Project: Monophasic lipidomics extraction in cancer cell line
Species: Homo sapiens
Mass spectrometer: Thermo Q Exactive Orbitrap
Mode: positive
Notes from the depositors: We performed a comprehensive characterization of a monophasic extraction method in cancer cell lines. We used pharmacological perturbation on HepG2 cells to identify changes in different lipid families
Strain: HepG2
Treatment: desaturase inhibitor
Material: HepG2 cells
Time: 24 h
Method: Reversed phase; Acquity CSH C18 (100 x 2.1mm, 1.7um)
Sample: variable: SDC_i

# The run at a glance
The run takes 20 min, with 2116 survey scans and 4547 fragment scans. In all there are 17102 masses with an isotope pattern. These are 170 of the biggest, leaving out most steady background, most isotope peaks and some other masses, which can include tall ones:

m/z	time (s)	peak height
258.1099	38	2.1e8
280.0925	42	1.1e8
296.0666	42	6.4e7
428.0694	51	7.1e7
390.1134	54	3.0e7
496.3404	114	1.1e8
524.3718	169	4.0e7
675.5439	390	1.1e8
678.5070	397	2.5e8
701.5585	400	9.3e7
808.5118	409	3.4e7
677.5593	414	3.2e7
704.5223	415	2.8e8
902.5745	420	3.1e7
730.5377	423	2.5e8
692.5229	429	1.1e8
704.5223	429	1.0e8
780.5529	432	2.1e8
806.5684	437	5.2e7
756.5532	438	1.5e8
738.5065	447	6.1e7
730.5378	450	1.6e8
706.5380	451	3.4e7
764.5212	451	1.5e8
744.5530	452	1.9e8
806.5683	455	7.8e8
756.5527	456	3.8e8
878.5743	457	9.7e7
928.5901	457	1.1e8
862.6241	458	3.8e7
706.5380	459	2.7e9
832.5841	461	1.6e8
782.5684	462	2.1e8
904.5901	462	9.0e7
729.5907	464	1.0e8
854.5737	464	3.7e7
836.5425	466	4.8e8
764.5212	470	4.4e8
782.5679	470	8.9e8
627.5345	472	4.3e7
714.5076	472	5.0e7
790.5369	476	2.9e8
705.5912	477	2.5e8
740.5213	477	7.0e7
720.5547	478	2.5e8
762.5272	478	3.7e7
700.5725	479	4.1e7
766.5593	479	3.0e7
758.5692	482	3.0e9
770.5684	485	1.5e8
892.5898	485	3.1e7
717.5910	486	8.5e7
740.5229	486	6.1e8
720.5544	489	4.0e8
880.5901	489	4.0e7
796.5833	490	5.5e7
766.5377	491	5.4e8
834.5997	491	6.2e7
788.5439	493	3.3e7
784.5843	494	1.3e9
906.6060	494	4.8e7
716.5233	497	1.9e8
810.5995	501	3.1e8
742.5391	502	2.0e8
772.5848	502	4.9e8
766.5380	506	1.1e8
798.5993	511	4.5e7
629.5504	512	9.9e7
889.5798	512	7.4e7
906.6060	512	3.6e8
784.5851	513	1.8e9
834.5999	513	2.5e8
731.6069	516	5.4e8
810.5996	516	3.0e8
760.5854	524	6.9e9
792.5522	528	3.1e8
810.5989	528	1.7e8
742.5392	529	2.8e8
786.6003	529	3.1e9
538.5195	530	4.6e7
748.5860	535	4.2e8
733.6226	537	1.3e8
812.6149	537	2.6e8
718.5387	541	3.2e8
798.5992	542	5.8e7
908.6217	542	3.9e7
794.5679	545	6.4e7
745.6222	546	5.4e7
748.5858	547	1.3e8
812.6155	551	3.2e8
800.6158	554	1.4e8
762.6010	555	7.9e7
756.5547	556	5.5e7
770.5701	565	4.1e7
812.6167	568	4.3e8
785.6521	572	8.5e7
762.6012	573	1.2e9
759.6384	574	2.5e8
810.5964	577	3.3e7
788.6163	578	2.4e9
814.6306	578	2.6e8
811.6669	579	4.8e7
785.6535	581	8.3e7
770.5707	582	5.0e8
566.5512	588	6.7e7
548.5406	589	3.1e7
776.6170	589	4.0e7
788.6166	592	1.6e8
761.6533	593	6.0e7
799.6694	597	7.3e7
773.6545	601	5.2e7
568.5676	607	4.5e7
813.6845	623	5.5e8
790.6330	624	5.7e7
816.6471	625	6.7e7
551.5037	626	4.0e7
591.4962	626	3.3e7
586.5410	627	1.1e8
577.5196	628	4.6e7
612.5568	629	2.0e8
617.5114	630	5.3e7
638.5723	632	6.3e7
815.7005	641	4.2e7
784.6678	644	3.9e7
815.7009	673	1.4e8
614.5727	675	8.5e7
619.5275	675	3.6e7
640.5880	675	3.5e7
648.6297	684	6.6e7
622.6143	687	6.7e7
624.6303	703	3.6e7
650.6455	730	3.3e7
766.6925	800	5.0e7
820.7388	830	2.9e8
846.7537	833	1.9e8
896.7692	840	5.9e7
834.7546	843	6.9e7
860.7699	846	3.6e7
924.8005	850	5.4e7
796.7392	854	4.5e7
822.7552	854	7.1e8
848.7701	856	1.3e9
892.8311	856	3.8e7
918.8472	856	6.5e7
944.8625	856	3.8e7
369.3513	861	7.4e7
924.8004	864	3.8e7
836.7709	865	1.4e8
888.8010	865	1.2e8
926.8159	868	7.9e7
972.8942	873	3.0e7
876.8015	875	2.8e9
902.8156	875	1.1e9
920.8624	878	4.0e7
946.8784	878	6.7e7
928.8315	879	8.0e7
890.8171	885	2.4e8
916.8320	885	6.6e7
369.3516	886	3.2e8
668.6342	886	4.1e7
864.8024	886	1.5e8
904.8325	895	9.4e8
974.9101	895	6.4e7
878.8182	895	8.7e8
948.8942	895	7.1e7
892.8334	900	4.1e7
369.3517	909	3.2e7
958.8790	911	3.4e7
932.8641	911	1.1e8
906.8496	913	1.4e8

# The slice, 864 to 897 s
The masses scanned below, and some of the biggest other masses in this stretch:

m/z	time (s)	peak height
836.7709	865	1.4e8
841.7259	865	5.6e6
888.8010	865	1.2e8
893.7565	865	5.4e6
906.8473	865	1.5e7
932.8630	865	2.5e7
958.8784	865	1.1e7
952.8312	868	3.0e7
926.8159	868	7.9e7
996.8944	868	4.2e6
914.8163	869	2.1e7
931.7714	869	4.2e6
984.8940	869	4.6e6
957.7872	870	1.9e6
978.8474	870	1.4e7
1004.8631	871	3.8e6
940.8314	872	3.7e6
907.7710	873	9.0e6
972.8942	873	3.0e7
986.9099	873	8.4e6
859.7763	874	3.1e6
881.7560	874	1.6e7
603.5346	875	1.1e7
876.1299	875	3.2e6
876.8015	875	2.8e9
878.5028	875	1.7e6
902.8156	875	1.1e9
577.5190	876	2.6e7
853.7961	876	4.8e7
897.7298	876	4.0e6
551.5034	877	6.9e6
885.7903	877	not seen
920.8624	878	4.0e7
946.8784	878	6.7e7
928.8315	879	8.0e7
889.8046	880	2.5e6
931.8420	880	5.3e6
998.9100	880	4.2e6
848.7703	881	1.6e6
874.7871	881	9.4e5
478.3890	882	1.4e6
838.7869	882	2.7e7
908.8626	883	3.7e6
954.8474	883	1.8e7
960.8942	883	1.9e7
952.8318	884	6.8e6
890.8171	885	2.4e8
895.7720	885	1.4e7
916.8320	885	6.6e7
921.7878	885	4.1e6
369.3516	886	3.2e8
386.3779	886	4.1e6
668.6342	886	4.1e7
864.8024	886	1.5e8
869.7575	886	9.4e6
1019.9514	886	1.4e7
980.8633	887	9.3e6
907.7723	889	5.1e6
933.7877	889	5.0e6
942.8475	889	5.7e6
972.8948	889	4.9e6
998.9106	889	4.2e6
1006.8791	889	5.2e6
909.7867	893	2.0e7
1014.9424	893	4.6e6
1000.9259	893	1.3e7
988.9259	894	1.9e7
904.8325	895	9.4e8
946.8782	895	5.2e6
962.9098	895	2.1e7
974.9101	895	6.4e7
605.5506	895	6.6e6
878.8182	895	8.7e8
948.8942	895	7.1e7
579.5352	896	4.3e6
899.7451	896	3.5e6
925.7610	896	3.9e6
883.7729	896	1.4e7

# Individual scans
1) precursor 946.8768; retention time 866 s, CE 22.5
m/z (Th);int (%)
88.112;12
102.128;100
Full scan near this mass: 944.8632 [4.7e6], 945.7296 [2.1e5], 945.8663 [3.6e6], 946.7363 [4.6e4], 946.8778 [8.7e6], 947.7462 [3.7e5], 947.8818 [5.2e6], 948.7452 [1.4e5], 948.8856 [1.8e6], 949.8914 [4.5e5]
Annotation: Ion formula probably C60H116NO6+. (p = 0.83)

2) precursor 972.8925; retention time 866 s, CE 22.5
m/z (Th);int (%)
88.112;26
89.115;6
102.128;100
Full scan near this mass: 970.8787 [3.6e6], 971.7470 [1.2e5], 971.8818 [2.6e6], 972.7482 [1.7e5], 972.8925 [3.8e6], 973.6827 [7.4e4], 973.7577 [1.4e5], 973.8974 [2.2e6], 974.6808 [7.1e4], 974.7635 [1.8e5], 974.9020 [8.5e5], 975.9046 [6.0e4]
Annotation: Ion formula probably C62H118NO6+. (p = 0.72)

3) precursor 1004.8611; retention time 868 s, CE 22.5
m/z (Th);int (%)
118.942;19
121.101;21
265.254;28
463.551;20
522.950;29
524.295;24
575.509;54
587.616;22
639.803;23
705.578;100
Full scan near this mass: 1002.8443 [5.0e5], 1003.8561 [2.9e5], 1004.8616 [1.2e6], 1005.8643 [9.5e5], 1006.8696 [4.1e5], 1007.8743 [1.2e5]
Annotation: Ion formula probably C65H114NO6+. (p = 0.76). Likely class: Glycerolipids.
Fragment ions:
  121.101 C9H13+
  265.254 C18H33O+
  705.578 C47H77O4+

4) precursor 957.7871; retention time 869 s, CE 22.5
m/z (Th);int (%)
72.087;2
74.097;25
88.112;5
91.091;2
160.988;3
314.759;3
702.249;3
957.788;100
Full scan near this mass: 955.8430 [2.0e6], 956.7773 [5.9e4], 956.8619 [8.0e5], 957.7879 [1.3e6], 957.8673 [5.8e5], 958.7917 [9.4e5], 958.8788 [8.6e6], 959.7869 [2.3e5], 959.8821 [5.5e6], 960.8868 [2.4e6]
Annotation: Composition C61H106NaO6+; not identified further. Another ion of the same compound would help confirm this.

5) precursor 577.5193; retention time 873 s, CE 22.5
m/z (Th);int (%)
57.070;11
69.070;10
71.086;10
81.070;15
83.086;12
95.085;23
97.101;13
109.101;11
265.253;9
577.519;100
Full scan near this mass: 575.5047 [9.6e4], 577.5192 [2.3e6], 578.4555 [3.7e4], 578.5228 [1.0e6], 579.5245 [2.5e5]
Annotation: Composition C37H69O4+; not identified further. (p = 1.00). Likely class: Glycerolipids.
Fragment ions:
  57.070 C4H9+
  69.070 C5H9+
  71.086 C5H11+
  81.070 C6H9+
  83.086 C6H11+
  95.085 C7H11+
  97.101 C7H13+
  109.101 C8H13+
  265.253 C18H33O+
  577.519 C37H69O4+ precursor

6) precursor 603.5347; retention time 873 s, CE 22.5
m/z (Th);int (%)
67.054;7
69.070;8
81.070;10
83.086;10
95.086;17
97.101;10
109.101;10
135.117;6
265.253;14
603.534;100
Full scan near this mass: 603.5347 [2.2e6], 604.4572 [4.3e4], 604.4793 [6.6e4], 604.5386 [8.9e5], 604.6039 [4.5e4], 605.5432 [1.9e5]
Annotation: Composition C39H71O4+; not identified further. (p = 1.00). Likely class: Glycerolipids.
Fragment ions:
  67.054 C5H7+
  69.070 C5H9+
  81.070 C6H9+
  83.086 C6H11+
  95.086 C7H11+
  97.101 C7H13+
  109.101 C8H13+
  135.117 C10H15+
  265.253 C18H33O+
  603.534 C39H71O4+ precursor

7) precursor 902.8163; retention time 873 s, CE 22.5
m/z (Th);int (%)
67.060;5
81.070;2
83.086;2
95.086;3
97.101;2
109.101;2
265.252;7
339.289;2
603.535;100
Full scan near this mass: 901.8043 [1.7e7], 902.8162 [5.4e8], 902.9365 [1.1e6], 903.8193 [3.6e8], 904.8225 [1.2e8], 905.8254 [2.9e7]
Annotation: [M+NH4]+ of TG 54:3, C57H104O6 (rule-based lipid annotation). Only the total of carbons and double bonds is known.
Fragment ions:
  265.252 C18H33O+
  603.535 C39H71O4+

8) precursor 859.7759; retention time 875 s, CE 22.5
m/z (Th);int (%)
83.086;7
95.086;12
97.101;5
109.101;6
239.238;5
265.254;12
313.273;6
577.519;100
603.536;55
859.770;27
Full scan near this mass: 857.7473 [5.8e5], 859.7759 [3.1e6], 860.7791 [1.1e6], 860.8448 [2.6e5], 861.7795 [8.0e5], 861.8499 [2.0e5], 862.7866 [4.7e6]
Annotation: Likely formula C55H102O6 ([M+H]+, ion C55H103O6+). (p = 0.94). Likely class: Glycerolipids.
Fragment ions:
  83.086 C6H11+
  95.086 C7H11+
  97.101 C7H13+
  109.101 C8H13+
  239.238 C16H31O+
  265.254 C18H33O+
  313.273 C19H37O3+
  577.519 C37H69O4+
  603.536 C39H71O4+
  859.770 C55H103O6+ precursor

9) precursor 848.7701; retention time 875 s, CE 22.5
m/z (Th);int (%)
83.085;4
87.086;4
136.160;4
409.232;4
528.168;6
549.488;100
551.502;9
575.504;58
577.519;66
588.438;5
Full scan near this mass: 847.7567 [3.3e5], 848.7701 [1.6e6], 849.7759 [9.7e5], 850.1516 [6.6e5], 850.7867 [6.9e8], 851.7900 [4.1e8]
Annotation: Lipid: TG 50:2 (C53H98O6, [M+NH4]+). Sum composition; the individual chains are not resolved.
Fragment ions:
  83.085 C6H11+
  549.488 C35H65O4+
  551.502 C35H67O4+
  575.504 C37H67O4+
  577.519 C37H69O4+

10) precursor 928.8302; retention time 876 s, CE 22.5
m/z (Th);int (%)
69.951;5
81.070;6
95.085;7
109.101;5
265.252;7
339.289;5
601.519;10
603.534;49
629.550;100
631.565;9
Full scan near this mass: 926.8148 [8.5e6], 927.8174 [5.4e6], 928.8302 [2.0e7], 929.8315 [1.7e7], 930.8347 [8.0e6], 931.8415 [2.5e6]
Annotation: Lipid: TG 56:4 (C59H106O6, [M+NH4]+).
Fragment ions:
  81.070 C6H9+
  95.085 C7H11+
  109.101 C8H13+
  265.252 C18H33O+
  339.289 C21H39O3+
  601.519 C39H69O4+
  603.534 C39H71O4+
  629.550 C41H73O4+
  631.565 C41H75O4+

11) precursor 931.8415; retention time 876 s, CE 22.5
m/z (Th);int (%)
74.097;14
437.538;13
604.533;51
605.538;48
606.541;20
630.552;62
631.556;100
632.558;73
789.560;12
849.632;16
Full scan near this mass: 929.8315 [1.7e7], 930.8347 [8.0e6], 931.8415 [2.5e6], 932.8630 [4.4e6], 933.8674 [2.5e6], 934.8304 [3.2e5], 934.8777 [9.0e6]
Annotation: Composition C58H111N2O6+; not identified further. Another ion of the same compound would help confirm this. (p = 0.95).
Fragment ions:
  74.097 C4H12N+
  604.533 C38H70NO4+
  605.538 C38H71NO4+•
  631.556 C40H73NO4+•
  632.558 C40H74NO4+

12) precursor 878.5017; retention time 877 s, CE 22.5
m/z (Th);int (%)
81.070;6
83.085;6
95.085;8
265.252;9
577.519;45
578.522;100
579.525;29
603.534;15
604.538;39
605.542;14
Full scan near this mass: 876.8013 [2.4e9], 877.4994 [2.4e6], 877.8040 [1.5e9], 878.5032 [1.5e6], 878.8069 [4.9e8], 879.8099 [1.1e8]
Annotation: Low-mass fragments fit 95.085 C7H11+, 83.085 C6H11+, 81.070 C6H9+. The spectrum may be mixed.

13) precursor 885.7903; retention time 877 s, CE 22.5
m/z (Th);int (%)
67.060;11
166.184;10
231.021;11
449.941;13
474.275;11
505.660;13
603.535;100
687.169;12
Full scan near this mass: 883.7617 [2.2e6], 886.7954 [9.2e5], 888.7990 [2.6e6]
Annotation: Ion formula probably C57H105O6+.
Fragment ions:
  603.535 C39H71O4+

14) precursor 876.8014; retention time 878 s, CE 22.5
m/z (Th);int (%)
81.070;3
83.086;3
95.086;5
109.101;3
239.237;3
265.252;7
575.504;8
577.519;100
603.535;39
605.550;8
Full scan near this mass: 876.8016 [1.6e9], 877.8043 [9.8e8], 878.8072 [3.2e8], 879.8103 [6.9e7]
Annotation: Comes out with scan 8, and together they fit one molecule, C55H102O6, as [M+H]+ there and [M+NH4]+ here. triacylglycerol; TG 52:2; C55H102O6; [M+NH4]+.
Fragment ions:
  95.086 C7H11+
  265.252 C18H33O+
  575.504 C37H67O4+
  577.519 C37H69O4+
  603.535 C39H71O4+
  605.550 C39H73O4+

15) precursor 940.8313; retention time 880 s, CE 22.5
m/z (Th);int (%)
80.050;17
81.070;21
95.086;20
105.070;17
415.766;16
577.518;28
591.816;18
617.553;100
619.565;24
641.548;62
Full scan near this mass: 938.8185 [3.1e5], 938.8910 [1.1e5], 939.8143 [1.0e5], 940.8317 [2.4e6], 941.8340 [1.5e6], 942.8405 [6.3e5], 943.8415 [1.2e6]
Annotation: Likely formula C60H106O6 ([M+NH4]+, ion C60H110NO6+). (p = 1.00). Likely class: Glycerolipids.
Fragment ions:
  81.070 C6H9+
  95.086 C7H11+
  105.070 C8H9+
  577.518 C37H69O4+
  617.553 C40H73O4+
  619.565 C40H75O4+
  641.548 C42H73O4+

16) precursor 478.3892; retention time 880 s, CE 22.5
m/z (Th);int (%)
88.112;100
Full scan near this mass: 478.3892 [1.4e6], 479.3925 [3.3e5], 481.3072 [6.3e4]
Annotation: Composition C29H52NO4+; not identified further. (p = 0.97).
Fragment ions:
  88.112 C5H14N+

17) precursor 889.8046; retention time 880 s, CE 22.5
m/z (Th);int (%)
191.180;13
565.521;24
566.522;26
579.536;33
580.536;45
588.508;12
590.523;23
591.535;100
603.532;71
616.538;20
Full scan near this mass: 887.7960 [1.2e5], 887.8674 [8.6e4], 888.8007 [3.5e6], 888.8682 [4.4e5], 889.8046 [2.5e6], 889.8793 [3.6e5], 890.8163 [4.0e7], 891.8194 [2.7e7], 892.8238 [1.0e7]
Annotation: Ion formula probably C56H106NO6+.

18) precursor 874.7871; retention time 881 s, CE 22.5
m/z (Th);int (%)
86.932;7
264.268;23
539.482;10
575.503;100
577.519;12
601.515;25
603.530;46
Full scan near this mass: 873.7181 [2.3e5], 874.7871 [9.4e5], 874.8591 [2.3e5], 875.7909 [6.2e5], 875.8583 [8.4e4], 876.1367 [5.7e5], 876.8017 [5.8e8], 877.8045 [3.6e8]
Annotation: Composition C55H104NO6+; not identified further. (p = 1.00). Likely class: Glycerolipids.
Fragment ions:
  264.268 C18H34N+
  575.503 C37H67O4+
  577.519 C37H69O4+

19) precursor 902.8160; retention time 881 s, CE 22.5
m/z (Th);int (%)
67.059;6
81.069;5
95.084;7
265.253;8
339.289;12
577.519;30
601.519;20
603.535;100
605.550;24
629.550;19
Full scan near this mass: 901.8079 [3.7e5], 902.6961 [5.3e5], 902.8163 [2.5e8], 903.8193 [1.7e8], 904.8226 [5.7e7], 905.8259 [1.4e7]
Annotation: triacylglycerol; TG 54:3; C57H104O6; [M+NH4]+.
Fragment ions:
  81.069 C6H9+
  265.253 C18H33O+
  339.289 C21H39O3+
  577.519 C37H69O4+
  601.519 C39H69O4+
  603.535 C39H71O4+
  605.550 C39H73O4+
  629.550 C41H73O4+

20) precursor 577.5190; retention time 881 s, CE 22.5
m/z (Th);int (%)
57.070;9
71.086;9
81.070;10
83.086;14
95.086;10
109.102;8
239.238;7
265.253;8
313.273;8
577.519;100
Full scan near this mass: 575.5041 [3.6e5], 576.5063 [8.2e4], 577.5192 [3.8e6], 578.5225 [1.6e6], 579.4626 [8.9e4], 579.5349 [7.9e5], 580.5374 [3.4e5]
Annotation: Elutes with scan 14, which has this ion among its fragments, so it may be a piece broken off in the ion source. Going by this scan only: Composition C37H69O4+; not identified further. (p = 1.00). Likely class: Glycerolipids.
Fragment ions:
  57.070 C4H9+
  71.086 C5H11+
  81.070 C6H9+
  83.086 C6H11+
  95.086 C7H11+
  109.102 C8H13+
  239.238 C16H31O+
  265.253 C18H33O+
  313.273 C19H37O3+
  577.519 C37H69O4+ precursor

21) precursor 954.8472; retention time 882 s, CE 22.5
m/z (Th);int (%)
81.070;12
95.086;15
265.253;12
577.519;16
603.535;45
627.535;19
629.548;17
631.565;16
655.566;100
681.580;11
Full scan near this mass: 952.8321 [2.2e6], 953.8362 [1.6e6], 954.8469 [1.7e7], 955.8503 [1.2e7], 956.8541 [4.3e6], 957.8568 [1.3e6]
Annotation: [M+NH4]+ of TG 58:5, C61H108O6 (rule-based lipid annotation). Only the total of carbons and double bonds is known.
Fragment ions:
  81.070 C6H9+
  95.086 C7H11+
  265.253 C18H33O+
  577.519 C37H69O4+
  603.535 C39H71O4+
  627.535 C41H71O4+
  629.548 C41H73O4+
  631.565 C41H75O4+
  655.566 C43H75O4+
  681.580 C45H77O4+

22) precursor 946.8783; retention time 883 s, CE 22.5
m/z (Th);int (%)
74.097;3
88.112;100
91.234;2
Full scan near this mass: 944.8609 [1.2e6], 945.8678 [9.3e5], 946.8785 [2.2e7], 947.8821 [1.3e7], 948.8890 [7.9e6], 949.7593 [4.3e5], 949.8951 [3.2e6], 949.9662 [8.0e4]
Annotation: Ion formula probably C60H116NO6+. (p = 0.83)

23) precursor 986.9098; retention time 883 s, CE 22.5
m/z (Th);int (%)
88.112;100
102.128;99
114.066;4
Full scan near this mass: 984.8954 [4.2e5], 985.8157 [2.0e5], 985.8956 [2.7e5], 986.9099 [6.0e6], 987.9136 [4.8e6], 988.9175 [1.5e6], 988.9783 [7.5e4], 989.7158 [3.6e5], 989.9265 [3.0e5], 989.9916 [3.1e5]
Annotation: Ion formula probably C63H120NO6+. (p = 0.68)

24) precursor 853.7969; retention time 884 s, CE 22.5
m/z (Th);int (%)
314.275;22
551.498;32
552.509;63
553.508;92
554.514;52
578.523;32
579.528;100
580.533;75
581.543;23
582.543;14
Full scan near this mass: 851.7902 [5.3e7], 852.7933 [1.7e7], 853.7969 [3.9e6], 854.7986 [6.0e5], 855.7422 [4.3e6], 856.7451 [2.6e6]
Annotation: Composition C52H105N2O6+; not identified further. Another ion of the same compound would help confirm this. (p = 0.92).
Fragment ions:
  554.514 C34H68NO4+
  580.533 C36H70NO4+
  582.543 C36H72NO4+

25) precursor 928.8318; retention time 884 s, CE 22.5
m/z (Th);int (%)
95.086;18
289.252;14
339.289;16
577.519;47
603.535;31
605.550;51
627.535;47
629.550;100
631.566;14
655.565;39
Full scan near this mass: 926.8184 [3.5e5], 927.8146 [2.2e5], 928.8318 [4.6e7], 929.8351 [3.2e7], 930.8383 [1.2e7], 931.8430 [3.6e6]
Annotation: triacylglycerol; TG 56:4; C59H106O6; [M+NH4]+.
Fragment ions:
  95.086 C7H11+
  289.252 C20H33O+
  339.289 C21H39O3+
  577.519 C37H69O4+
  603.535 C39H71O4+
  605.550 C39H73O4+
  627.535 C41H71O4+
  629.550 C41H73O4+
  631.566 C41H75O4+
  655.565 C43H75O4+

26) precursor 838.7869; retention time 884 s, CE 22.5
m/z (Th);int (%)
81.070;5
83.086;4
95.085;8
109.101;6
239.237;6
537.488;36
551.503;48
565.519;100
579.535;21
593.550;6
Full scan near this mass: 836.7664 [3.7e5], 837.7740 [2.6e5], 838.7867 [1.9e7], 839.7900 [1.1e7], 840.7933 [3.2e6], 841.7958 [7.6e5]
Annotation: triacylglycerol; TG 49:0; C52H100O6; [M+NH4]+. Only the total of carbons and double bonds is known.
Fragment ions:
  81.070 C6H9+
  95.085 C7H11+
  109.101 C8H13+
  239.237 C16H31O+
  537.488 C34H65O4+
  551.503 C35H67O4+
  565.519 C36H69O4+
  579.535 C37H71O4+
  593.550 C38H73O4+

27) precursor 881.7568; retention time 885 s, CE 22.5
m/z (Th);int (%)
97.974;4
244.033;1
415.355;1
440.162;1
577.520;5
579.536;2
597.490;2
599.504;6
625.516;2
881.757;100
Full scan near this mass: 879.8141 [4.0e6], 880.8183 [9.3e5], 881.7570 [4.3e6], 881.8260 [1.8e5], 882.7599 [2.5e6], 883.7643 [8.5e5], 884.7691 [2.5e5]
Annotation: Comes out with scan 14, and the two masses fit one molecule, C55H102O6, as [M+NH4]+ there and [M+Na]+ here. That would make the ion C55H102NaO6+.
Fragment ions:
  577.520 C37H69O4+
  625.516 C39H70NaO4+
  881.757 C55H102NaO6+ precursor

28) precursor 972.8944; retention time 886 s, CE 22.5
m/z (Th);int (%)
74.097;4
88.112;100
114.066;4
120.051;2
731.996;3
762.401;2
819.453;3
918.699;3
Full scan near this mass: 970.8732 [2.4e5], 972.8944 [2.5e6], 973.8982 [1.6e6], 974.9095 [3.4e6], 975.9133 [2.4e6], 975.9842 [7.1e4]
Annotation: Ion formula probably C62H118NO6+. (p = 0.74)

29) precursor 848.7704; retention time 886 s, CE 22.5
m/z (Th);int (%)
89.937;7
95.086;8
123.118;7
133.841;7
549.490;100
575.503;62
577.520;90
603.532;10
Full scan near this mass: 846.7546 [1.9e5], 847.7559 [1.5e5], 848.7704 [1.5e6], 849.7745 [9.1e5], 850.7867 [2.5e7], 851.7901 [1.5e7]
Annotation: [M+NH4]+ of TG 50:2, C53H98O6 (rule-based lipid annotation).
Fragment ions:
  95.086 C7H11+
  123.118 C9H15+
  549.490 C35H65O4+
  575.503 C37H67O4+
  577.520 C37H69O4+
  603.532 C39H71O4+

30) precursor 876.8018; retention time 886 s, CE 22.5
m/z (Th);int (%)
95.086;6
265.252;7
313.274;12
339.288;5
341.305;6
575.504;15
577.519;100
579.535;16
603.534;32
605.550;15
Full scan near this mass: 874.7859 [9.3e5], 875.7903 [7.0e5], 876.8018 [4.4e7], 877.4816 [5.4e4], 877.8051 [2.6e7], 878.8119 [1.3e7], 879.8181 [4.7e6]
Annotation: Comes out with scan 8, and together they fit one molecule, C55H102O6, as [M+H]+ there and [M+NH4]+ here. Lipid: TG 52:2 (C55H102O6, [M+NH4]+). Sum composition; the individual chains are not resolved.
Fragment ions:
  95.086 C7H11+
  265.252 C18H33O+
  313.274 C19H37O3+
  339.288 C21H39O3+
  341.305 C21H41O3+
  575.504 C37H67O4+
  577.519 C37H69O4+
  579.535 C37H71O4+
  603.534 C39H71O4+
  605.550 C39H73O4+

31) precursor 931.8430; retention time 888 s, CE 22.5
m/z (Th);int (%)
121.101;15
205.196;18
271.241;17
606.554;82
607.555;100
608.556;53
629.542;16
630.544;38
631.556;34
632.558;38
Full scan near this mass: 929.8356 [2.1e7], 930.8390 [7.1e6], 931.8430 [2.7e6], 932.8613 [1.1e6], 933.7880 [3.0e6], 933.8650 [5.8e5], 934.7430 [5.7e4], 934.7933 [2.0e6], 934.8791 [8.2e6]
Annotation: Composition C58H111N2O6+; not identified further. Another ion of the same compound would help confirm this. (p = 0.98).
Fragment ions:
  121.101 C9H13+
  205.196 C15H25+
  271.241 C20H31+
  630.544 C40H72NO4+
  631.556 C40H73NO4+•
  632.558 C40H74NO4+

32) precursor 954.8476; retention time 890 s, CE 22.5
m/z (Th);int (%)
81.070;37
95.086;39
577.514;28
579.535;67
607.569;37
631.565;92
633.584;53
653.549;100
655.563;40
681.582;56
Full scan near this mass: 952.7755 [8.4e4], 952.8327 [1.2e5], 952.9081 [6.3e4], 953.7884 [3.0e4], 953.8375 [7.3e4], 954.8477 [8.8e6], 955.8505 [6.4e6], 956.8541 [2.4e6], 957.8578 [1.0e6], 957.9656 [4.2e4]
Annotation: Composition C61H112NO6+; not identified further. (p = 0.98). Likely class: Glycerolipids.
Fragment ions:
  81.070 C6H9+
  95.086 C7H11+
  579.535 C37H71O4+
  631.565 C41H75O4+
  633.584 C41H77O4+
  653.549 C43H73O4+
  655.563 C43H75O4+
  681.582 C45H77O4+

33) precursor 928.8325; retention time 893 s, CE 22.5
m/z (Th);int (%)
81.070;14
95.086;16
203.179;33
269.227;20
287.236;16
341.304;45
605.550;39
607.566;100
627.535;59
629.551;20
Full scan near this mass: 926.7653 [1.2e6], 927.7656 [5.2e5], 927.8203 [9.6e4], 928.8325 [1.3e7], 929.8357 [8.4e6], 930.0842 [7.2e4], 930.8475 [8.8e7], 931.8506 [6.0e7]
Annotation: Level 3: TG 56:4 | C59H106O6 | [M+NH4]+.
Fragment ions:
  81.070 C6H9+
  95.086 C7H11+
  203.179 C15H23+
  269.227 C20H29+
  287.236 C20H31O+
  341.304 C21H41O3+
  605.550 C39H73O4+
  607.566 C39H75O4+
  627.535 C41H71O4+
  629.551 C41H73O4+

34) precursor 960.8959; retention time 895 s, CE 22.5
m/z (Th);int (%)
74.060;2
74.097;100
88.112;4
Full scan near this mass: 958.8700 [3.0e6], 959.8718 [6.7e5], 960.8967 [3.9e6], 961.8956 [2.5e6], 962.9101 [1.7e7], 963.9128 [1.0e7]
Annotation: Composition C61H118NO6+; not identified further. (p = 0.94) Likely class: Glycerolipids.

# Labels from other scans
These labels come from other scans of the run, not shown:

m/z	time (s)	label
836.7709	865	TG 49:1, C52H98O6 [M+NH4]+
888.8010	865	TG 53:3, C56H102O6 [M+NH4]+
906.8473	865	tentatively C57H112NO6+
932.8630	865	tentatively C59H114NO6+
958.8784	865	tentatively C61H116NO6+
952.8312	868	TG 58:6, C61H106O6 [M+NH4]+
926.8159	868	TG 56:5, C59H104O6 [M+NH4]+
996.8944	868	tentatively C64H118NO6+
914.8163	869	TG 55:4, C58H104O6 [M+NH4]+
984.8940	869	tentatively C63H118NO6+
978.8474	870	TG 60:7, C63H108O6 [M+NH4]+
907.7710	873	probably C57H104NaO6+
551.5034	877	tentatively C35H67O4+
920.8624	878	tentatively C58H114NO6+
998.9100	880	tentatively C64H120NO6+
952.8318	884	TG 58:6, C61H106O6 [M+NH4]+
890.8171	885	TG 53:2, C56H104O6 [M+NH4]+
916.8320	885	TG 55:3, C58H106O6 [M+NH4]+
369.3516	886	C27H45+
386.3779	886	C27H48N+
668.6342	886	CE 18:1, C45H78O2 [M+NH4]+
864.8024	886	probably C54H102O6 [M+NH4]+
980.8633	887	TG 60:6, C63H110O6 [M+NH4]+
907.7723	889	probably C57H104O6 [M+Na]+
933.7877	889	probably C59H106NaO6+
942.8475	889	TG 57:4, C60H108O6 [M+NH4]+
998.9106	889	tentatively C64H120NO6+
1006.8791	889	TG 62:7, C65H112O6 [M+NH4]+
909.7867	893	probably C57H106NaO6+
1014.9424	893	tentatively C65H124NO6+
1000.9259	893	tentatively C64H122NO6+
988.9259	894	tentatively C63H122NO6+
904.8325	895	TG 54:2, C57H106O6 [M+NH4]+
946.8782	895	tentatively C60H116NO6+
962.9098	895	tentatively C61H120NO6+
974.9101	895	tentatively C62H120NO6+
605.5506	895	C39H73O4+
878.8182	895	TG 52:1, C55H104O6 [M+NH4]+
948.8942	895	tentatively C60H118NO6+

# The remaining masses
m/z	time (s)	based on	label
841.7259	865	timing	probably [M+Na]+ of the molecule that gives 836.7709 (TG 49:1)
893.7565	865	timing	probably [M+Na]+ of the molecule that gives 888.8010 (TG 53:3)
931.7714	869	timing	probably [M+Na]+ of the molecule that gives 926.8159 (TG 56:5)
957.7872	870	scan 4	probably C61H106NaO6+
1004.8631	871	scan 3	tentatively C65H114NO6+
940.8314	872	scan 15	probably C60H106O6 [M+NH4]+
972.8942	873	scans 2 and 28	tentatively C62H118NO6+
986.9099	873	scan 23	tentatively C63H120NO6+
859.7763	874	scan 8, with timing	probably [M+H]+ of the molecule that gives 876.8015 (TG 52:2)
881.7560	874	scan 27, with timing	probably [M+Na]+ of the molecule that gives 876.8015 (TG 52:2)
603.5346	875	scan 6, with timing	C39H71O4+, probably an in-source fragment of the molecule that gives 876.8015 (TG 52:2)
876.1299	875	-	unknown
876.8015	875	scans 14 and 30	TG 52:2, C55H102O6 [M+NH4]+
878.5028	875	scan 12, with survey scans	probably an isotope peak of 877.4984
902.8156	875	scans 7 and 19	TG 54:3, C57H104O6 [M+NH4]+
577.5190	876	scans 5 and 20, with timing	C37H69O4+, probably an in-source fragment of the molecule that gives 876.8015 (TG 52:2)
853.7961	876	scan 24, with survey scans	probably an isotope peak of 850.7869, and not the ion that its scan alone suggests
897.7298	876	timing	probably [M+K]+ of the molecule that gives 876.8015 (TG 52:2)
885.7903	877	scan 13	tentatively C57H105O6+ (not in the survey scan, so doubtful)
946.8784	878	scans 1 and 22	tentatively C60H116NO6+
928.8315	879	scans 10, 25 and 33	TG 56:4, C59H106O6 [M+NH4]+
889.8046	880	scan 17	perhaps an isotope peak of C56H106NO6+
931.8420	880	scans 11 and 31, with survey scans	probably an isotope peak of 928.8315, and not the ion that its scan alone suggests
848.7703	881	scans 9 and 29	TG 50:2, C53H98O6 [M+NH4]+
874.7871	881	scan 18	C55H104NO6+
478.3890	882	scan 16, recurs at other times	C29H52NO4+ (perhaps background, or a peak's tail)
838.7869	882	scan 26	TG 49:0, C52H100O6 [M+NH4]+
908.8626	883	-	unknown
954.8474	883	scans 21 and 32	TG 58:5, C61H108O6 [M+NH4]+
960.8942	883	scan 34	C61H118NO6+
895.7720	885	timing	probably [M+Na]+ of the molecule that gives 890.8171 (TG 53:2)
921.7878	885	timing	probably [M+Na]+ of the molecule that gives 916.8320 (TG 55:3)
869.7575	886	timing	probably [M+Na]+ of the molecule that gives 864.8024 (C54H102O6)
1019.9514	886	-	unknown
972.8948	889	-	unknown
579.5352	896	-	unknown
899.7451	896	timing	probably [M+K]+ of the molecule that gives 878.8182 (TG 52:1)
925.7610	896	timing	probably [M+K]+ of the molecule that gives 904.8325 (TG 54:2)
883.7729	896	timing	probably [M+Na]+ of the molecule that gives 878.8182 (TG 52:1)

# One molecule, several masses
- At 865 s, 2 masses probably come from one molecule, TG 49:1 (C52H98O6): 836.7709 [M+NH4]+ and 841.7259 [M+Na]+.
- At 865 s, 2 masses probably come from one molecule, TG 53:3 (C56H102O6): 888.8010 [M+NH4]+ and 893.7565 [M+Na]+.
- At 868 s, 2 masses probably come from one molecule, TG 56:5 (C59H104O6): 926.8159 [M+NH4]+ and 931.7714 [M+Na]+.
- At 875 s, 6 masses probably come from one molecule, TG 52:2 (C55H102O6): 876.8015 [M+NH4]+, 859.7763 [M+H]+, 881.7560 [M+Na]+, 897.7298 [M+K]+, 577.5190 fragment and 603.5346 fragment.
- At 885 s, 2 masses probably come from one molecule, TG 53:2 (C56H104O6): 890.8171 [M+NH4]+ and 895.7720 [M+Na]+.
- At 885 s, 2 masses probably come from one molecule, TG 55:3 (C58H106O6): 916.8320 [M+NH4]+ and 921.7878 [M+Na]+.
- At 886 s, 2 masses probably come from one molecule, C54H102O6: 864.8024 [M+NH4]+ and 869.7575 [M+Na]+.
- At 895 s, 2 masses probably come from one molecule, TG 54:2 (C57H106O6): 904.8325 [M+NH4]+ and 925.7610 [M+K]+.
- At 895 s, 3 masses probably come from one molecule, TG 52:1 (C55H104O6): 878.8182 [M+NH4]+, 883.7729 [M+Na]+ and 899.7451 [M+K]+.